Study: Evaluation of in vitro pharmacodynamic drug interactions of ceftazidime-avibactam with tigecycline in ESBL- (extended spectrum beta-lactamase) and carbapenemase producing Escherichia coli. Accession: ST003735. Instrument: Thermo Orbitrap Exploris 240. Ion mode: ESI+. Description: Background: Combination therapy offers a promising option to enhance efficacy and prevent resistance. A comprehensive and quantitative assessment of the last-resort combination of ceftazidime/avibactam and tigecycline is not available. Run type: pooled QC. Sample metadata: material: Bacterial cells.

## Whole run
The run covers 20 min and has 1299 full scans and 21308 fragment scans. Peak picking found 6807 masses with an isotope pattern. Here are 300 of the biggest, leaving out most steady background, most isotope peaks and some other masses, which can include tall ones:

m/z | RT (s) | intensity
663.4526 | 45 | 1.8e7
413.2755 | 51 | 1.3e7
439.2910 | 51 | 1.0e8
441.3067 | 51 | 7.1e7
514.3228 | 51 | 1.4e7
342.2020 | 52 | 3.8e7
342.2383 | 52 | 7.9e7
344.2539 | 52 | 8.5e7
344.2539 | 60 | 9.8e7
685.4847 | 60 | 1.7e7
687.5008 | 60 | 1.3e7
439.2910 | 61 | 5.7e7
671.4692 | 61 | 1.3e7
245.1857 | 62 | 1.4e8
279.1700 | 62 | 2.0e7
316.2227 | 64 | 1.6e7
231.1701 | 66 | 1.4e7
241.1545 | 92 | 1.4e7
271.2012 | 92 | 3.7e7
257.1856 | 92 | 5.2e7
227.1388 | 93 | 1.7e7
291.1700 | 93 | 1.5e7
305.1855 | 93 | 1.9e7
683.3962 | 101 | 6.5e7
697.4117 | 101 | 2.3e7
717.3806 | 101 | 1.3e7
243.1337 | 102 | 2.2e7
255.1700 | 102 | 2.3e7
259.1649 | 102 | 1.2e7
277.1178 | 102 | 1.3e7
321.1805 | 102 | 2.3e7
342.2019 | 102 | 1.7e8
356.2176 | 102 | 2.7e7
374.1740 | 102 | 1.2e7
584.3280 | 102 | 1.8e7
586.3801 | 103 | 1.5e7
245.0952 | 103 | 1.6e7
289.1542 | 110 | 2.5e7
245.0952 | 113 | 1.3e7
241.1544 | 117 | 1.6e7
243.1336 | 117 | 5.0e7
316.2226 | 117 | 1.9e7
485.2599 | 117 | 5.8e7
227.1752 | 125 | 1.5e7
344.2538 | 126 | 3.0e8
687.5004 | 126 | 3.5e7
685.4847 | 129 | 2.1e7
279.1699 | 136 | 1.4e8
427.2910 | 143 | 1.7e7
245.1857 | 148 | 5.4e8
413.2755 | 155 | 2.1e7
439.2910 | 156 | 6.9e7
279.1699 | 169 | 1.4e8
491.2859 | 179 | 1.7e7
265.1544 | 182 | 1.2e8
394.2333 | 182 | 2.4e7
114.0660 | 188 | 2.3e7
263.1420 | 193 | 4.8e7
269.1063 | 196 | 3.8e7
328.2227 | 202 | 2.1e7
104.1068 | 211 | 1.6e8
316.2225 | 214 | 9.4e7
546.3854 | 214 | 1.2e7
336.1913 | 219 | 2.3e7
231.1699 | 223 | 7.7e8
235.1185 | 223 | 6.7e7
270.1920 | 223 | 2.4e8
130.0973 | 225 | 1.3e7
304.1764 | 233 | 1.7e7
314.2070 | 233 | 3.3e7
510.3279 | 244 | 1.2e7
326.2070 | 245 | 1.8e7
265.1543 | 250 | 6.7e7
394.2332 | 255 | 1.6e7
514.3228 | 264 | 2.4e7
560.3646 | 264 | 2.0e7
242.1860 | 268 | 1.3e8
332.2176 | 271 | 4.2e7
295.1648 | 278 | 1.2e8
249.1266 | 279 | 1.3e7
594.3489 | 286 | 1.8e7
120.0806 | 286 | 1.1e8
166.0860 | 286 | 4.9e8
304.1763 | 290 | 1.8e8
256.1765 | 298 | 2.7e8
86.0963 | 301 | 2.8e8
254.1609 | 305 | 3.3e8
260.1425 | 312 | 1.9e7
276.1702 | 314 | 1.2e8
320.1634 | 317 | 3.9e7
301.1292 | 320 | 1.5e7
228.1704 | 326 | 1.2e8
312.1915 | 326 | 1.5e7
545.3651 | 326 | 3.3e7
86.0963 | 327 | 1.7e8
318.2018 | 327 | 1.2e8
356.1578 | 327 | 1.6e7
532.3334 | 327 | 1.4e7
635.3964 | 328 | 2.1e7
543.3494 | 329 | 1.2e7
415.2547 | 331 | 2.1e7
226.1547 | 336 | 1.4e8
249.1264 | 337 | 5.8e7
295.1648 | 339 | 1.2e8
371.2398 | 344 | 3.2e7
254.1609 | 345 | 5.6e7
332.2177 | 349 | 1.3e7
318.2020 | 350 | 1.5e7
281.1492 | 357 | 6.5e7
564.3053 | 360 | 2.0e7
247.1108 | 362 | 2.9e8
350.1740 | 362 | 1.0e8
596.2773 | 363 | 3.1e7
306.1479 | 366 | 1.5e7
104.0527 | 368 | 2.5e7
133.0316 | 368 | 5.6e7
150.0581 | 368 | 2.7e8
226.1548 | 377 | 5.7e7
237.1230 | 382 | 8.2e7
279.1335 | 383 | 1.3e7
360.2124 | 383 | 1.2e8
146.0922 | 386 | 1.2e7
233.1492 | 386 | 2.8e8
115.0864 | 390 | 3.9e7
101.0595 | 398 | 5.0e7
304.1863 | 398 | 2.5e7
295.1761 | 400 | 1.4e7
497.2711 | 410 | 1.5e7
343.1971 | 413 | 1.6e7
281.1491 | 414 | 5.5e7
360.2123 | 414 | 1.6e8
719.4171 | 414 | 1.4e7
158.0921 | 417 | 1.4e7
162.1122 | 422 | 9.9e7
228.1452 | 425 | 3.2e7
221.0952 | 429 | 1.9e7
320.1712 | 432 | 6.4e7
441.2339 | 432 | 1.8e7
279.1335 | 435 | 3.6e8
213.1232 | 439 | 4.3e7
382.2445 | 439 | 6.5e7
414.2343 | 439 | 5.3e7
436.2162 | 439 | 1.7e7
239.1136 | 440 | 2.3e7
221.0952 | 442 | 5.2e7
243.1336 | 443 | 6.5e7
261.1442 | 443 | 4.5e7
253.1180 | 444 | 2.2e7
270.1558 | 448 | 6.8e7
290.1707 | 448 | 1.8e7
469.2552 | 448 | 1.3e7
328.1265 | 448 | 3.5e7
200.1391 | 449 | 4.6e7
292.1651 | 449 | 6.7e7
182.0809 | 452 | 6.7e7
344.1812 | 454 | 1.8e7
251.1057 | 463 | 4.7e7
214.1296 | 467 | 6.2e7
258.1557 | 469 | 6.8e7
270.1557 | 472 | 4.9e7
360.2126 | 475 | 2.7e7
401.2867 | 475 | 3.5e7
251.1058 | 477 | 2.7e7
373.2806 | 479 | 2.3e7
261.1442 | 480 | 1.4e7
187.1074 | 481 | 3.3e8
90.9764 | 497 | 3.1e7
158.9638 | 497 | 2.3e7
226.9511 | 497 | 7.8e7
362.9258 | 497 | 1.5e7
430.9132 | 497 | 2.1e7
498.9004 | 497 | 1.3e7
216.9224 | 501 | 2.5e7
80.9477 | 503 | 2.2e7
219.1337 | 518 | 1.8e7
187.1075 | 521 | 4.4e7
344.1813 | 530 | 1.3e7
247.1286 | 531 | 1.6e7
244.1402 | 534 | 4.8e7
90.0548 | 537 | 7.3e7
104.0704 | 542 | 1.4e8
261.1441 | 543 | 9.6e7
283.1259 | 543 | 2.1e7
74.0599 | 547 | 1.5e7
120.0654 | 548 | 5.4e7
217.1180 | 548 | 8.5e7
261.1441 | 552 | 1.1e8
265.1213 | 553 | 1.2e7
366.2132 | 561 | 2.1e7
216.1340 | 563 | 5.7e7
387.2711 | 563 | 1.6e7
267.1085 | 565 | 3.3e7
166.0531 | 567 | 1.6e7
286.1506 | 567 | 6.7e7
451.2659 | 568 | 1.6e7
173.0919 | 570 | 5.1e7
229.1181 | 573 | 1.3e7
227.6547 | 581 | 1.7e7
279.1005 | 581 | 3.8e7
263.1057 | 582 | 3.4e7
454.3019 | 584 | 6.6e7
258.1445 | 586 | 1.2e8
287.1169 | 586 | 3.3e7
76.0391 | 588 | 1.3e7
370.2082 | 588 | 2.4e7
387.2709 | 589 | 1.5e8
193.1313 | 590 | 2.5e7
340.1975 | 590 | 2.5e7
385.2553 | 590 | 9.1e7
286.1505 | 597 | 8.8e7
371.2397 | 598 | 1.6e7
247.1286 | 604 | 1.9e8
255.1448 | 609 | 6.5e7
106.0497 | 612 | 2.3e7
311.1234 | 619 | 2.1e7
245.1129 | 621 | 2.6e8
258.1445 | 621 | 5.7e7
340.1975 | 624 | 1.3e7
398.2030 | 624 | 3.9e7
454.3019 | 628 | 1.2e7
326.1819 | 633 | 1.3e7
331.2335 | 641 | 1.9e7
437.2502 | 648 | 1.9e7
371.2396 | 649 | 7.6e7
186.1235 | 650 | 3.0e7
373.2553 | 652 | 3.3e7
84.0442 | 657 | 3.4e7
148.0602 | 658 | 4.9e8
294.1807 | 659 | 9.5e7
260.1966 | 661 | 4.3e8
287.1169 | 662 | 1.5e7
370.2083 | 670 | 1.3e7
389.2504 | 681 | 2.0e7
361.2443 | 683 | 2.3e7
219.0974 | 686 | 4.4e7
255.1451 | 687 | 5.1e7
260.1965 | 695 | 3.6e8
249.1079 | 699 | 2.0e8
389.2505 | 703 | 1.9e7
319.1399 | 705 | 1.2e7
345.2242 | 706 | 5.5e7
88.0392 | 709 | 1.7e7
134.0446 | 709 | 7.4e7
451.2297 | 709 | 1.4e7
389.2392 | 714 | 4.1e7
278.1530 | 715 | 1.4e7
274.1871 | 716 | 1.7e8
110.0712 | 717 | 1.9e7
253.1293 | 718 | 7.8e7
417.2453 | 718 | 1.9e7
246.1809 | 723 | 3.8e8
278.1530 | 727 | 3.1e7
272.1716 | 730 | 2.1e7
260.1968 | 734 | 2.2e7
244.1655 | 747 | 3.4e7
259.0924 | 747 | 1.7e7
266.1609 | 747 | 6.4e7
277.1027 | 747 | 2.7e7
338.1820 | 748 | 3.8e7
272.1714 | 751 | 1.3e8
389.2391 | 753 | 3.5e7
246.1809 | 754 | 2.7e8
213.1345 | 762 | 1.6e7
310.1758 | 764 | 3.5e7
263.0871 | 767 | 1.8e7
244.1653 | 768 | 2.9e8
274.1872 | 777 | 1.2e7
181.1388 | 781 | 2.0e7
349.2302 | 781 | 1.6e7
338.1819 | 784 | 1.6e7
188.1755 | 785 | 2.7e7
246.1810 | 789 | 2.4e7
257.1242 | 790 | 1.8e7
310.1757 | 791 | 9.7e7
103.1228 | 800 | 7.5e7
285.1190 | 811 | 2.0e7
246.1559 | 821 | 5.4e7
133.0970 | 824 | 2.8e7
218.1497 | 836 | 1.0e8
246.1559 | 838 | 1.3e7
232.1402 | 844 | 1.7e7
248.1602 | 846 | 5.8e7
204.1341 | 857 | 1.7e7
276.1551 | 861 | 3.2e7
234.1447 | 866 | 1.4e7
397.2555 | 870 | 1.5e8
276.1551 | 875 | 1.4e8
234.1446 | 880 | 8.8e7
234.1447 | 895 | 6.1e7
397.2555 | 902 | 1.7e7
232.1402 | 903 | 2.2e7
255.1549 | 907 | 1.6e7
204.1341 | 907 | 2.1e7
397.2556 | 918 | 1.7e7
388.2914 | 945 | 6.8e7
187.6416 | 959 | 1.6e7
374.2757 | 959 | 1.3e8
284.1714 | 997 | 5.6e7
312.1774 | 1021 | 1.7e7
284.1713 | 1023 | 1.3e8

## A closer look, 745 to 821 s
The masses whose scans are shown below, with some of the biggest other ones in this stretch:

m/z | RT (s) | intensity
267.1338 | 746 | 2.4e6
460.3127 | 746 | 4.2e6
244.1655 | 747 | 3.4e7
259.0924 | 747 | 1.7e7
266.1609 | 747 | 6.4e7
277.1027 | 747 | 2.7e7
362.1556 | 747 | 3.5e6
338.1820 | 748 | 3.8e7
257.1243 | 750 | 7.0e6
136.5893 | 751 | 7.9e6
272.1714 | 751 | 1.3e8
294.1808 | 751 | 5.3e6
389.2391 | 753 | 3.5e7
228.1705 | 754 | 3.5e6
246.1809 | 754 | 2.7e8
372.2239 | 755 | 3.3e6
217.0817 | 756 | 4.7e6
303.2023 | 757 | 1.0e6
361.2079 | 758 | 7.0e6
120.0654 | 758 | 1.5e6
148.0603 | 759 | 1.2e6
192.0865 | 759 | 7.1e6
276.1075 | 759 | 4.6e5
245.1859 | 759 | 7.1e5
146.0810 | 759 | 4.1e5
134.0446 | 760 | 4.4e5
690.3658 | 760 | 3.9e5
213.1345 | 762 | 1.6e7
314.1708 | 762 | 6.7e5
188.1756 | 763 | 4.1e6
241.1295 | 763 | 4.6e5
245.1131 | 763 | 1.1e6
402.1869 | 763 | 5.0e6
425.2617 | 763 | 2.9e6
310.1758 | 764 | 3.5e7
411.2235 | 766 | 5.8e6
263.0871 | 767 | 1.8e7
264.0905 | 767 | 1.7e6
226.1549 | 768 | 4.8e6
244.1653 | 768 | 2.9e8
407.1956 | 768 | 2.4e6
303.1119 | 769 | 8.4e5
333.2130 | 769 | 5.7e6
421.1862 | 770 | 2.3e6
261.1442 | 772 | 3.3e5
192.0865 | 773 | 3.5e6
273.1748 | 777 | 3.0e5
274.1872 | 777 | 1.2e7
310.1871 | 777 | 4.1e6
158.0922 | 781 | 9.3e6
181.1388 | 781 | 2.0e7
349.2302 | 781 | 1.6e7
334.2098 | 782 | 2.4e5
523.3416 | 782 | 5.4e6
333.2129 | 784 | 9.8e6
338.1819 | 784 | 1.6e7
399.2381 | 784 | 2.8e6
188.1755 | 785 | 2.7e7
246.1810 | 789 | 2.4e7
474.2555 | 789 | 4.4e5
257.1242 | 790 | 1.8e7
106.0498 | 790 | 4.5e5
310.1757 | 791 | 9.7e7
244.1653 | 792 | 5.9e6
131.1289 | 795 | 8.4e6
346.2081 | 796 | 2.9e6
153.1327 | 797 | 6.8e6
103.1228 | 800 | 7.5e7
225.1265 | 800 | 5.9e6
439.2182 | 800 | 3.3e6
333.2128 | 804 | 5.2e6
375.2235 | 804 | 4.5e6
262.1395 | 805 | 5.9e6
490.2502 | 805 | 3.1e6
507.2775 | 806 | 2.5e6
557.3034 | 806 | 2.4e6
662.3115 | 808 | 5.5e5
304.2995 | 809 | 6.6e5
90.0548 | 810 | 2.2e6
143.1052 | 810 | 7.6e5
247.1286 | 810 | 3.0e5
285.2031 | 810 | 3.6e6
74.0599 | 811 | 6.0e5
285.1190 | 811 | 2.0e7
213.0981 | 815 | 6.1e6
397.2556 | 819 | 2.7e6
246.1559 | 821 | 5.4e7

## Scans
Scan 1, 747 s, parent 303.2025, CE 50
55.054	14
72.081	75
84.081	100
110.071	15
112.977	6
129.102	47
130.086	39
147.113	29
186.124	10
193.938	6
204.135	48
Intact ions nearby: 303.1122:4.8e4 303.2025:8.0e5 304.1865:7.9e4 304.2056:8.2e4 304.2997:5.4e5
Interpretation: [M+H]+ of C13H26N4O4; a weak lead is valylglycyllysine, CC(C)C(N)C(=O)NCC(=O)NC(CCCCN)C(=O)O or something close to it.

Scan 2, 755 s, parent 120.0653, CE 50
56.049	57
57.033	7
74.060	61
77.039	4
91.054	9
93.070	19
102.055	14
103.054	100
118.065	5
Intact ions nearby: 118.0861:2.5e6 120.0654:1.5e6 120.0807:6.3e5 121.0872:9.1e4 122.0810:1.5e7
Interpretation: Neutral losses: H2O to 102.055, CH2O2 to 74.060, CH2O2 + H2O to 56.049. Peaks explained: 102.055 C4H8NO2+, 74.060 C3H8NO+, 57.033 C3H5O+, 56.049 C3H6N+. Ion formula C4H10NO3+; adduct and structure open. Likely class: Carboxylic acids and derivatives.

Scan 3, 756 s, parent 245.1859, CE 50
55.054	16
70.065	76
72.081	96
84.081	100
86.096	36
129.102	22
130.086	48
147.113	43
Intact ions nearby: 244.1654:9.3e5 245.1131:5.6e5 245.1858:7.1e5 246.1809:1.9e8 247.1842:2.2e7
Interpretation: Low-mass fragments fit 147.113 C6H15N2O2+, 130.086 C6H12NO2+, 84.081 C5H10N+, 72.081 C4H10N+, 70.065 C4H8N+. Possible markers: 84.081 (lysine or pipecolate immonium), 70.065 (proline immonium). Formula: undetermined. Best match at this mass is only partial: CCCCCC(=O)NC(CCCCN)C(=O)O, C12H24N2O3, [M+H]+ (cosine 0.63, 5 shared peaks). The spectrum may be mixed.

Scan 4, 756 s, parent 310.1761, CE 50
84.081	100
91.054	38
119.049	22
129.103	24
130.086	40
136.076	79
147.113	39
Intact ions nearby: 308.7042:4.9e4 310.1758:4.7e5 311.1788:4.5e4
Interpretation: Assigned product ions: 136.076 C8H10NO+, 130.086 C6H12NO2+, 84.081 C5H10N+. [M+H]+ of C15H23N3O4; probably tyrosyllysine, NCCCCC(NC(=O)C(N)Cc1ccc(O)cc1)C(=O)O or a near isomer. Likely class: Carboxylic acids and derivatives.

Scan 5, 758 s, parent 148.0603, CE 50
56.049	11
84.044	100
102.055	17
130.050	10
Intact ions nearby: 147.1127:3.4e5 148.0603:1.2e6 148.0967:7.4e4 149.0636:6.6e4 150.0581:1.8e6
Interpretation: Fragments: 130.050 C5H8NO3+, 102.055 C4H8NO2+, 84.044 C4H6NO+, 56.049 C3H6N+. Ion formula C5H10NO4+; adduct and structure open.

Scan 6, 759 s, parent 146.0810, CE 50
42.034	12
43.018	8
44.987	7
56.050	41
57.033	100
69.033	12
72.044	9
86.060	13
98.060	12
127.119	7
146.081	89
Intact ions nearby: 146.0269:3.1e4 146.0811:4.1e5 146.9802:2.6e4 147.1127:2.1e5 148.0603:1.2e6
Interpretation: Ion formula C6H12NO3+; adduct and structure open.

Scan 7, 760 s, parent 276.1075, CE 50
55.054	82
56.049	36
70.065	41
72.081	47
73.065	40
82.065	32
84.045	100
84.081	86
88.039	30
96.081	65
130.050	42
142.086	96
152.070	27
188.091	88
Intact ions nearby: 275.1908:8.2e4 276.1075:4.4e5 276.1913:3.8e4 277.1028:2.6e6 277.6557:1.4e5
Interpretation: Assigned product ions: 188.091 C8H14NO4+, 142.086 C7H12NO2+, 96.081 C6H10N+, 84.081 C5H10N+, 84.045 C4H6NO+, 55.054 C4H7+. Ion C11H18NO7+, likely [M+H]+ of C11H17NO7; structure open.

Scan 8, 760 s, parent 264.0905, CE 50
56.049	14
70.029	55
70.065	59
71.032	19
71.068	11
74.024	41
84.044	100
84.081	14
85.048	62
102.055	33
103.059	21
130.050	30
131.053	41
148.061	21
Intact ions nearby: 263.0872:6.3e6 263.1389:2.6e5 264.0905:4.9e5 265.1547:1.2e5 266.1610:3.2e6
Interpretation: Ion C9H15N2O7+, likely [M+H]+ of C9H14N2O7; structure open. The selected precursor is its M+1 isotope peak.

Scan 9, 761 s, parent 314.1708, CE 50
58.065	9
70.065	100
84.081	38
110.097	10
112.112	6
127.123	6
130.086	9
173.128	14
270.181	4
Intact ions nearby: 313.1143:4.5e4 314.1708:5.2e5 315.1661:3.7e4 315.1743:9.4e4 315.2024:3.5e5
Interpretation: Ion C14H24N3O5+, likely [M+H]+ of C14H23N3O5; structure open.

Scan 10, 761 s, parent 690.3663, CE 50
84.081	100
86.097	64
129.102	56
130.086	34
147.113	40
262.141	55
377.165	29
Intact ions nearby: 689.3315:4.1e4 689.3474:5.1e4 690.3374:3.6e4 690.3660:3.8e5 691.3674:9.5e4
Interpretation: Ion C29H52N7O12+, likely [M+H]+ of C29H51N7O12; structure open.

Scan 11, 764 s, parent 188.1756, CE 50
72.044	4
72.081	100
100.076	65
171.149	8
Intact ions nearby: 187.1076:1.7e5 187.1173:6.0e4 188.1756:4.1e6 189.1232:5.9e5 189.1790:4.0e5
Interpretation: Neutral losses: H3N (ammonia) to 171.149. C9H21N3O, [M+H]+: N1-Acetylspermidine or an isomer (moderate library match). C(N)CCCNCCCNC(C)=O

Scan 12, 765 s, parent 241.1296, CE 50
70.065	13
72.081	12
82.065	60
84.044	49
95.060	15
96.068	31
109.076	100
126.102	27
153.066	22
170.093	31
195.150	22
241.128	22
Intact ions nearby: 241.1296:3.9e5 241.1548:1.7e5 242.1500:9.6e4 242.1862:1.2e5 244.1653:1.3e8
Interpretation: Ion C10H17N4O3+, likely [M+H]+ of C10H16N4O3; structure open.

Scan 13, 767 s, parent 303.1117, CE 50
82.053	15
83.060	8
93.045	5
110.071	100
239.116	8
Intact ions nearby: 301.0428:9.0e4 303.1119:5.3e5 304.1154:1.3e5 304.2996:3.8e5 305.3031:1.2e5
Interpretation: Ion C11H19N4O4S+, likely [M+H]+ of C11H18N4O4S; structure open.
Chance of each structure for C11H18N4O4S [M+H]+: CS(=O)CCC(NC(=O)C(N)Cc1cnc[nH]1)C(=O)O, p=25%; other, p=75%

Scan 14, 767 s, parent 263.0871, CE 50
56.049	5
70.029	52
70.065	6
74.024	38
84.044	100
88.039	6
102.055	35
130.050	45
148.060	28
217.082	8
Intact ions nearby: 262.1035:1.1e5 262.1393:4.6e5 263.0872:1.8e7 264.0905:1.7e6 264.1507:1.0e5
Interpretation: Ion C9H15N2O7+, likely [M+H]+ of C9H14N2O7; structure open.
Chance of each structure for C9H14N2O7 [M+H]+: beta-Asp-Glu, NC(CC(=O)NC(CCC(=O)O)C(=O)O)C(=O)O, p=25%; Glutamylaspartate, NC(CCC(=O)NC(CC(=O)O)C(=O)O)C(=O)O, p=7%; Asp-Glu, NC(CC(=O)O)C(=O)NC(CCC(=O)O)C(=O)O, p=5%; NC(CCC(=O)O)C(=O)NC(CC(=O)O)C(=O)O, p=3%; other, p=60%

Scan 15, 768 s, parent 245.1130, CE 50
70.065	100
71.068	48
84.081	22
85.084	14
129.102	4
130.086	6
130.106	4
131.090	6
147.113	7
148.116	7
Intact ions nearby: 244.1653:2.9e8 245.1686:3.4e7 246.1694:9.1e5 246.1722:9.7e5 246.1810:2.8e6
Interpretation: Assigned product ions: 84.081 C5H10N+, 70.065 C4H8N+. Ion C10H17N2O5+, likely [M+H]+ of C10H16N2O5; structure open.
Chance of each structure for C10H16N2O5 [M+H]+: Prolylglutamic acid, O=C(O)CCC(NC(=O)C1CCCN1)C(=O)O, p=44%; other, p=56%

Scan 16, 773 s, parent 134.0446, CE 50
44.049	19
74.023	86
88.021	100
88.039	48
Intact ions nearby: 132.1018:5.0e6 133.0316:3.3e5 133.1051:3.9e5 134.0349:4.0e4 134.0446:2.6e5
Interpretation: Neutral losses: CH2O2 to 88.039, C2H4O2 to 74.023. Fragment formulas: 88.039 C3H6NO2+, 74.023 C2H4NO2+, 44.049 C2H6N+. Tentatively Aspartic acid, NC(CC(=O)O)C(=O)O (C4H7NO4, [M+H]+).
Chance of each structure for C4H7NO4 [M+H]+: Aspartic acid, NC(CC(=O)O)C(=O)O, p=60%; other, p=40%

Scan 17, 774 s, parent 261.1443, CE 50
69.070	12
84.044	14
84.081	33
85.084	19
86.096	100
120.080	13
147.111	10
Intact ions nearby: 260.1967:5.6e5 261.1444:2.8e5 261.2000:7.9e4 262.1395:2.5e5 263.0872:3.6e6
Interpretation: Ion C11H21N2O5+, likely [M+H]+ of C11H20N2O5; structure open.
Chance of each structure for C11H20N2O5 [M+H]+: Isoleucylglutamate, CCC(C)C(N)C(=O)NC(CCC(=O)O)C(=O)O, p=16%; Leu-Glu, CC(C)CC(N)C(=O)NC(CCC(=O)O)C(=O)O, p=8%; other, p=76%

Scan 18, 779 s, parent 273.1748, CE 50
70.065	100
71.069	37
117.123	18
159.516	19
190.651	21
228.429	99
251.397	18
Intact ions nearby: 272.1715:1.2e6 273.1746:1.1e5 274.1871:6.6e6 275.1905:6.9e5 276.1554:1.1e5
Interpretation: Ion formula C11H22N5O3+; adduct and structure open. The selected precursor is its M+1 isotope peak.

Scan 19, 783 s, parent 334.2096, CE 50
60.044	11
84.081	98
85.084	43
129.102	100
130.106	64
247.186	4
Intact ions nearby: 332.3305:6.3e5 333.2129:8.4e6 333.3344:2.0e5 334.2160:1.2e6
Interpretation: Low-mass fragments fit 129.102 C6H13N2O+, 84.081 C5H10N+, 60.044 C2H6NO+. Possible markers: 84.081 (lysine or pipecolate immonium). Formula: undetermined. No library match. The spectrum may be mixed.

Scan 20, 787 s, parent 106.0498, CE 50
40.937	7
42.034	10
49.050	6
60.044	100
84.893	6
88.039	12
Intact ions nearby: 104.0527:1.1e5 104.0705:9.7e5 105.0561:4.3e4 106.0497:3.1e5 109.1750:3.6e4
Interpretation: Neutral losses: H2O to 88.039, CH2O2 to 60.044, CH2O2 + H2O to 42.034. [M+H]+ of C3H7NO3, probably SERINE, NC(CO)C(=O)O. Likely class: Carboxylic acids and derivatives.
Chance of each structure for C3H7NO3 [M+H]+: SERINE, NC(CO)C(=O)O, p=72%; other, p=28%

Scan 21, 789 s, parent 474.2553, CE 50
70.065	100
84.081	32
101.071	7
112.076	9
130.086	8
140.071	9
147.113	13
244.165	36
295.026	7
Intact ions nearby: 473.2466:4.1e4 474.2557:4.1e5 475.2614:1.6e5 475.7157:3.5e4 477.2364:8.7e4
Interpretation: Ion C20H36N5O8+, likely [M+H]+ of C20H35N5O8; structure open.
Chance of each structure for C20H35N5O8 [M+H]+: CC(O)C(N)C(=O)NC(CCC(=O)O)C(=O)N1CCCC1C(=O)NC(CCCCN)C(=O)O (in silico), p=13%; CC(O)C(NC(=O)C(N)CCC(=O)O)C(=O)N1CCCC1C(=O)NC(CCCCN)C(=O)O (in silico), p=4%; other, p=83%

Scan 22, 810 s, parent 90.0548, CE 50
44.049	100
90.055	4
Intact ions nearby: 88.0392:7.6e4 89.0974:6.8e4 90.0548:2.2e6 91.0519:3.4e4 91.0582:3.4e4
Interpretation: Neutral losses: CH2O2 to 44.049. Ion C3H8NO2+, likely [M+H]+ of C3H7NO2; structure open.
Chance of each structure for C3H7NO2 [M+H]+: Alanine, CC(N)C(=O)O, p=34%; other, p=66%

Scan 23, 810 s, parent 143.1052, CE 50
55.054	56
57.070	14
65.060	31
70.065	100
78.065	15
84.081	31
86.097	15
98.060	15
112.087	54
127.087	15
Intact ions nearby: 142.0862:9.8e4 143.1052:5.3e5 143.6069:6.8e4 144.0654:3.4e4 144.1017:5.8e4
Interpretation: Low-mass fragments fit 112.087 C5H10N3+, 86.097 C5H12N+, 84.081 C5H10N+, 70.065 C4H8N+, 55.054 C4H7+. Possible markers: 86.097 (leucine or isoleucine immonium), 84.081 (lysine or pipecolate immonium), 70.065 (proline immonium). Formula: undetermined. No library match.

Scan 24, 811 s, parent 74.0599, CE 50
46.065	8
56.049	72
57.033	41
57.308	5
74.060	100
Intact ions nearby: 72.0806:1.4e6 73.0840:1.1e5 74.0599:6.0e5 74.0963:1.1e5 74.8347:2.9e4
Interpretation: Neutral losses: NH3 to 57.033, H2O to 56.049, CO to 46.065. Assigned ions: 57.033 C3H5O+, 56.049 C3H6N+. Ion formula C3H8NO+; adduct and structure open. May be an in-source fragment.

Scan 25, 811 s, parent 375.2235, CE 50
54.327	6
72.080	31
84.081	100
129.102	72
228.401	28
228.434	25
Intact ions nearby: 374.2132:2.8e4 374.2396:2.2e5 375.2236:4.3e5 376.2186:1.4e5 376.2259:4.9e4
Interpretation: Ion C16H31N4O6+, likely [M+H]+ of C16H30N4O6; structure open.
Chance of each structure for C16H30N4O6 [M+H]+: Lys-Glu-Val, CC(C)C(NC(=O)C(CCC(=O)O)NC(=O)C(N)CCCCN)C(=O)O, p=49%; Glu-Lys-Val, CC(C)C(NC(=O)C(CCCCN)NC(=O)C(N)CCC(=O)O)C(=O)O, p=4%; other, p=47%

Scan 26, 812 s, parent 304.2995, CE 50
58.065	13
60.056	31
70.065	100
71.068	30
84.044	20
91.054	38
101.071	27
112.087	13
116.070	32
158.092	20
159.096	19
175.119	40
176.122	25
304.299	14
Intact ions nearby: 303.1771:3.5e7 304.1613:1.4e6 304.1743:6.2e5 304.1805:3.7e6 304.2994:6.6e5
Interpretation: Fragments: 91.054 C7H7+, 70.065 C4H8N+, 58.065 C3H8N+. [M]+ of C21H38N; probably Benzododecinium, CCCCCCCCCCCC[N+](C)(C)Cc1ccccc1 or a near isomer. Much of the strong signal is not assigned to this ion. The spectrum may be mixed.

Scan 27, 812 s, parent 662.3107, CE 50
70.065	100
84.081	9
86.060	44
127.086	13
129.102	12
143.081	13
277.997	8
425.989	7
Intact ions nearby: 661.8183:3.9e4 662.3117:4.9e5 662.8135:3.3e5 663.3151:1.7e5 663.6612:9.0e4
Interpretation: Low-mass fragments fit 143.081 C6H11N2O2+, 129.102 C6H13N2O+, 86.060 C4H8NO+, 70.065 C4H8N+. Possible markers: 70.065 (proline immonium). Formula: undetermined. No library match.

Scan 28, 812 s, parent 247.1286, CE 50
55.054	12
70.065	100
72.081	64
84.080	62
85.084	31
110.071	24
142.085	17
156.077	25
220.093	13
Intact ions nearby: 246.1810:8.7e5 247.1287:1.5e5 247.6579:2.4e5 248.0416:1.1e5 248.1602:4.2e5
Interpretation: Peaks explained: 72.081 C4H10N+, 70.065 C4H8N+. Ion C10H19N2O5+, likely [M+H]+ of C10H18N2O5; structure open.

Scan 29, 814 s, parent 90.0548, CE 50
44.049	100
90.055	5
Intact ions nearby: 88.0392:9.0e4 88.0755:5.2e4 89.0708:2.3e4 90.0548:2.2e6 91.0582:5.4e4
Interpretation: Neutral losses: CH2O2 to 44.049. Tentatively Alanine, CC(N)C(=O)O (C3H7NO2, [M+H]+). Likely class: Carboxylic acids and derivatives.
Chance of each structure for C3H7NO2 [M+H]+: Alanine, CC(N)C(=O)O, p=51%; Sarcosine, CNCC(=O)O, p=13%; other, p=36%

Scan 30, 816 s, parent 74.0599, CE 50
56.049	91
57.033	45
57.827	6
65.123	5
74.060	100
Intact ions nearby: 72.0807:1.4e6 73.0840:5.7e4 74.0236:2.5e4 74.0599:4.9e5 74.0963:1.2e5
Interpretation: Neutral losses: NH3 to 57.033, H2O to 56.049. Ion C3H8NO+, likely [M+H]+ of C3H7NO; structure open.
Chance of each structure for C3H7NO [M+H]+: Aminoacetone, CC(=O)CN, p=39%; Propanamide, CCC(N)=O, p=9%; 2-aminoprop-2-en-1-ol, C=C(N)CO, p=3%; other, p=49%

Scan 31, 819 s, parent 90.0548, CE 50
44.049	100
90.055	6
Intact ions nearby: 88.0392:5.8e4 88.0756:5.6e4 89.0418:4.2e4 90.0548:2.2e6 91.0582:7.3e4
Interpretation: Neutral losses: CH2O2 to 44.049. Tentatively Alanine, CC(N)C(=O)O (C3H7NO2, [M+H]+).
Chance of each structure for C3H7NO2 [M+H]+: Alanine, CC(N)C(=O)O, p=51%; Sarcosine, CNCC(=O)O, p=13%; other, p=36%

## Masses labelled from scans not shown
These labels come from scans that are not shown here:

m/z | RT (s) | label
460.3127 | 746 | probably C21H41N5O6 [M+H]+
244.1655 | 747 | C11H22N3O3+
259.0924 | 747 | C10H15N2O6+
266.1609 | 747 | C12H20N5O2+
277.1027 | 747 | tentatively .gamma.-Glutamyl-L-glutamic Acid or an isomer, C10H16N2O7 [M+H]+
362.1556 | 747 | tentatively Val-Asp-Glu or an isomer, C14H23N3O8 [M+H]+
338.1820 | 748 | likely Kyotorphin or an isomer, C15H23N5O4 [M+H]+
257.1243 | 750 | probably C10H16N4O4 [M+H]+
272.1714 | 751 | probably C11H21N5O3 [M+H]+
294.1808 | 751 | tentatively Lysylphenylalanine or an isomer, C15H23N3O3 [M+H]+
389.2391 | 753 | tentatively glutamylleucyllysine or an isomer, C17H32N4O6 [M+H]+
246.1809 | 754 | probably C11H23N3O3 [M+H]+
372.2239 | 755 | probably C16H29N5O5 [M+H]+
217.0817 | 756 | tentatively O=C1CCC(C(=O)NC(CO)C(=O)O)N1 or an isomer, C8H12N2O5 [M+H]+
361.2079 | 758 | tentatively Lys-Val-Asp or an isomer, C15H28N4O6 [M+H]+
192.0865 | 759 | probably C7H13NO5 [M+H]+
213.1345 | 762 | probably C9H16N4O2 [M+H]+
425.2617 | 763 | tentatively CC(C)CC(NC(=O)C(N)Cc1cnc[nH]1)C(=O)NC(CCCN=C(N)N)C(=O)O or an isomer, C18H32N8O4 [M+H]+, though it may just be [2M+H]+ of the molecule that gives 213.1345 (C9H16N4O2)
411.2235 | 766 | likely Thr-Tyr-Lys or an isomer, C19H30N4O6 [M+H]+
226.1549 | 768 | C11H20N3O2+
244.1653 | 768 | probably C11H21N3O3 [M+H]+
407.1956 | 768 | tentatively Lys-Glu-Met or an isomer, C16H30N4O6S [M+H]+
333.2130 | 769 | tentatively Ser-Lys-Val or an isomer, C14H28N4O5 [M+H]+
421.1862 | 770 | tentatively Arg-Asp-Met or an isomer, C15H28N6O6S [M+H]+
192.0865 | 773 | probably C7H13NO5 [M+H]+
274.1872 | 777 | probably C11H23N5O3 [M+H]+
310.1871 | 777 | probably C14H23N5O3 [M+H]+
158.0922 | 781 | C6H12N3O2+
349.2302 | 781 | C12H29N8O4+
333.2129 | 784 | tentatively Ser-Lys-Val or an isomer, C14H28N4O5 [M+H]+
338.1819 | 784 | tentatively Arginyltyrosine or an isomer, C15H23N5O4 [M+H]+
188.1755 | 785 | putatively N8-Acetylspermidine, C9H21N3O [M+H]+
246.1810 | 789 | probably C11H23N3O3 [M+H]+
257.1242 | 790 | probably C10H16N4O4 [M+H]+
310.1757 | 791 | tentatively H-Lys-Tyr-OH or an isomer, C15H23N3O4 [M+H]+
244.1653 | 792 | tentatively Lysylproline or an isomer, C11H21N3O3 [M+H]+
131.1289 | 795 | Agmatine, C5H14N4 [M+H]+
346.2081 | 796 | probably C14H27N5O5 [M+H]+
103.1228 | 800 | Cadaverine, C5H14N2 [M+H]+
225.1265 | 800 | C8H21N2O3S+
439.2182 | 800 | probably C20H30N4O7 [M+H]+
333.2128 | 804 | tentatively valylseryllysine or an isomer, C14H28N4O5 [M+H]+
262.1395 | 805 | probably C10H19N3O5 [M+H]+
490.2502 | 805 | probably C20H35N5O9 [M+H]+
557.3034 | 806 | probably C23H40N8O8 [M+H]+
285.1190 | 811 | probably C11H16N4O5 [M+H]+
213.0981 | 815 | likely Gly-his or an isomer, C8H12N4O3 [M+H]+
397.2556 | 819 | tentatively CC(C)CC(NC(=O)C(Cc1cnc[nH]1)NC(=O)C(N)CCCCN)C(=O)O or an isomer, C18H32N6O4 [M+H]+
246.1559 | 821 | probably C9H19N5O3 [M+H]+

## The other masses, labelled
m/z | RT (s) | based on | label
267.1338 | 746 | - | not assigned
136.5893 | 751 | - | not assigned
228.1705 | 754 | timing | probably [M+H-H2O]+ of the molecule that gives 246.1809 (C11H23N3O3)
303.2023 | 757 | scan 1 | tentatively valylglycyllysine or an isomer, C13H26N4O4 [M+H]+
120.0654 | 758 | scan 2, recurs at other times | C4H10NO3+ (perhaps background, or a peak's tail)
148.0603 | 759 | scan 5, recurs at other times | C5H10NO4+ (perhaps background, or a peak's tail)
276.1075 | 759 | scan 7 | probably C11H17NO7 [M+H]+
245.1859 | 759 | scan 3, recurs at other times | not assigned (perhaps background, or a peak's tail)
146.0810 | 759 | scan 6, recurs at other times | C6H12NO3+ (perhaps background, or a peak's tail)
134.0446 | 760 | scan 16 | tentatively Aspartic acid, C4H7NO4 [M+H]+
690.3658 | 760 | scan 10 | probably C29H51N7O12 [M+H]+
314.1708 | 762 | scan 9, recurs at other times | probably C14H23N3O5 [M+H]+ (perhaps background, or a peak's tail)
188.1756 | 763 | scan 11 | tentatively N1-Acetylspermidine or an isomer, C9H21N3O [M+H]+
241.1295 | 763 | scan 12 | probably C10H16N4O3 [M+H]+
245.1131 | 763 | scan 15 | probably C10H16N2O5 [M+H]+
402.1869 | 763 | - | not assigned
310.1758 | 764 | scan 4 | likely tyrosyllysine or an isomer, C15H23N3O4 [M+H]+
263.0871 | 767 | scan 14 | probably C9H14N2O7 [M+H]+
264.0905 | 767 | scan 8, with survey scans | probably an isotope peak of 263.0871
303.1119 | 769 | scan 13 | probably C11H18N4O4S [M+H]+
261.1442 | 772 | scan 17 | probably C11H20N2O5 [M+H]+
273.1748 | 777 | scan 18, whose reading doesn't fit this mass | not assigned
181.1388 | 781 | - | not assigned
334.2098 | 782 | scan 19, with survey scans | probably an isotope peak of 333.2129
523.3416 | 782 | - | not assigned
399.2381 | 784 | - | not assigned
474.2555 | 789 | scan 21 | probably C20H35N5O8 [M+H]+
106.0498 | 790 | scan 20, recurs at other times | likely SERINE, C3H7NO3 [M+H]+ (perhaps background, or a peak's tail)
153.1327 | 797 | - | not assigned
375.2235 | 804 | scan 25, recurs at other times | probably C16H30N4O6 [M+H]+ (perhaps background, or a peak's tail)
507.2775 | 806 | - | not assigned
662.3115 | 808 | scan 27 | not assigned
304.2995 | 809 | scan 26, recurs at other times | likely Benzododecinium or an isomer, C21H38N [M]+ (the spectrum may be mixed), usually a lab contaminant (perhaps background, or a peak's tail)
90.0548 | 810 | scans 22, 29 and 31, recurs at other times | tentatively Alanine, C3H7NO2 [M+H]+ (perhaps background, or a peak's tail)
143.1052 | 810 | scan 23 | not assigned
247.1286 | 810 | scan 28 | probably C10H18N2O5 [M+H]+
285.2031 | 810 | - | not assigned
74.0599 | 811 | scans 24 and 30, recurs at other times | probably C3H7NO [M+H]+ (perhaps background, or a peak's tail)

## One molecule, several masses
- At 754 s, 2 masses probably come from one molecule, C11H23N3O3: 246.1809 [M+H]+ and 228.1705 [M+H-H2O]+.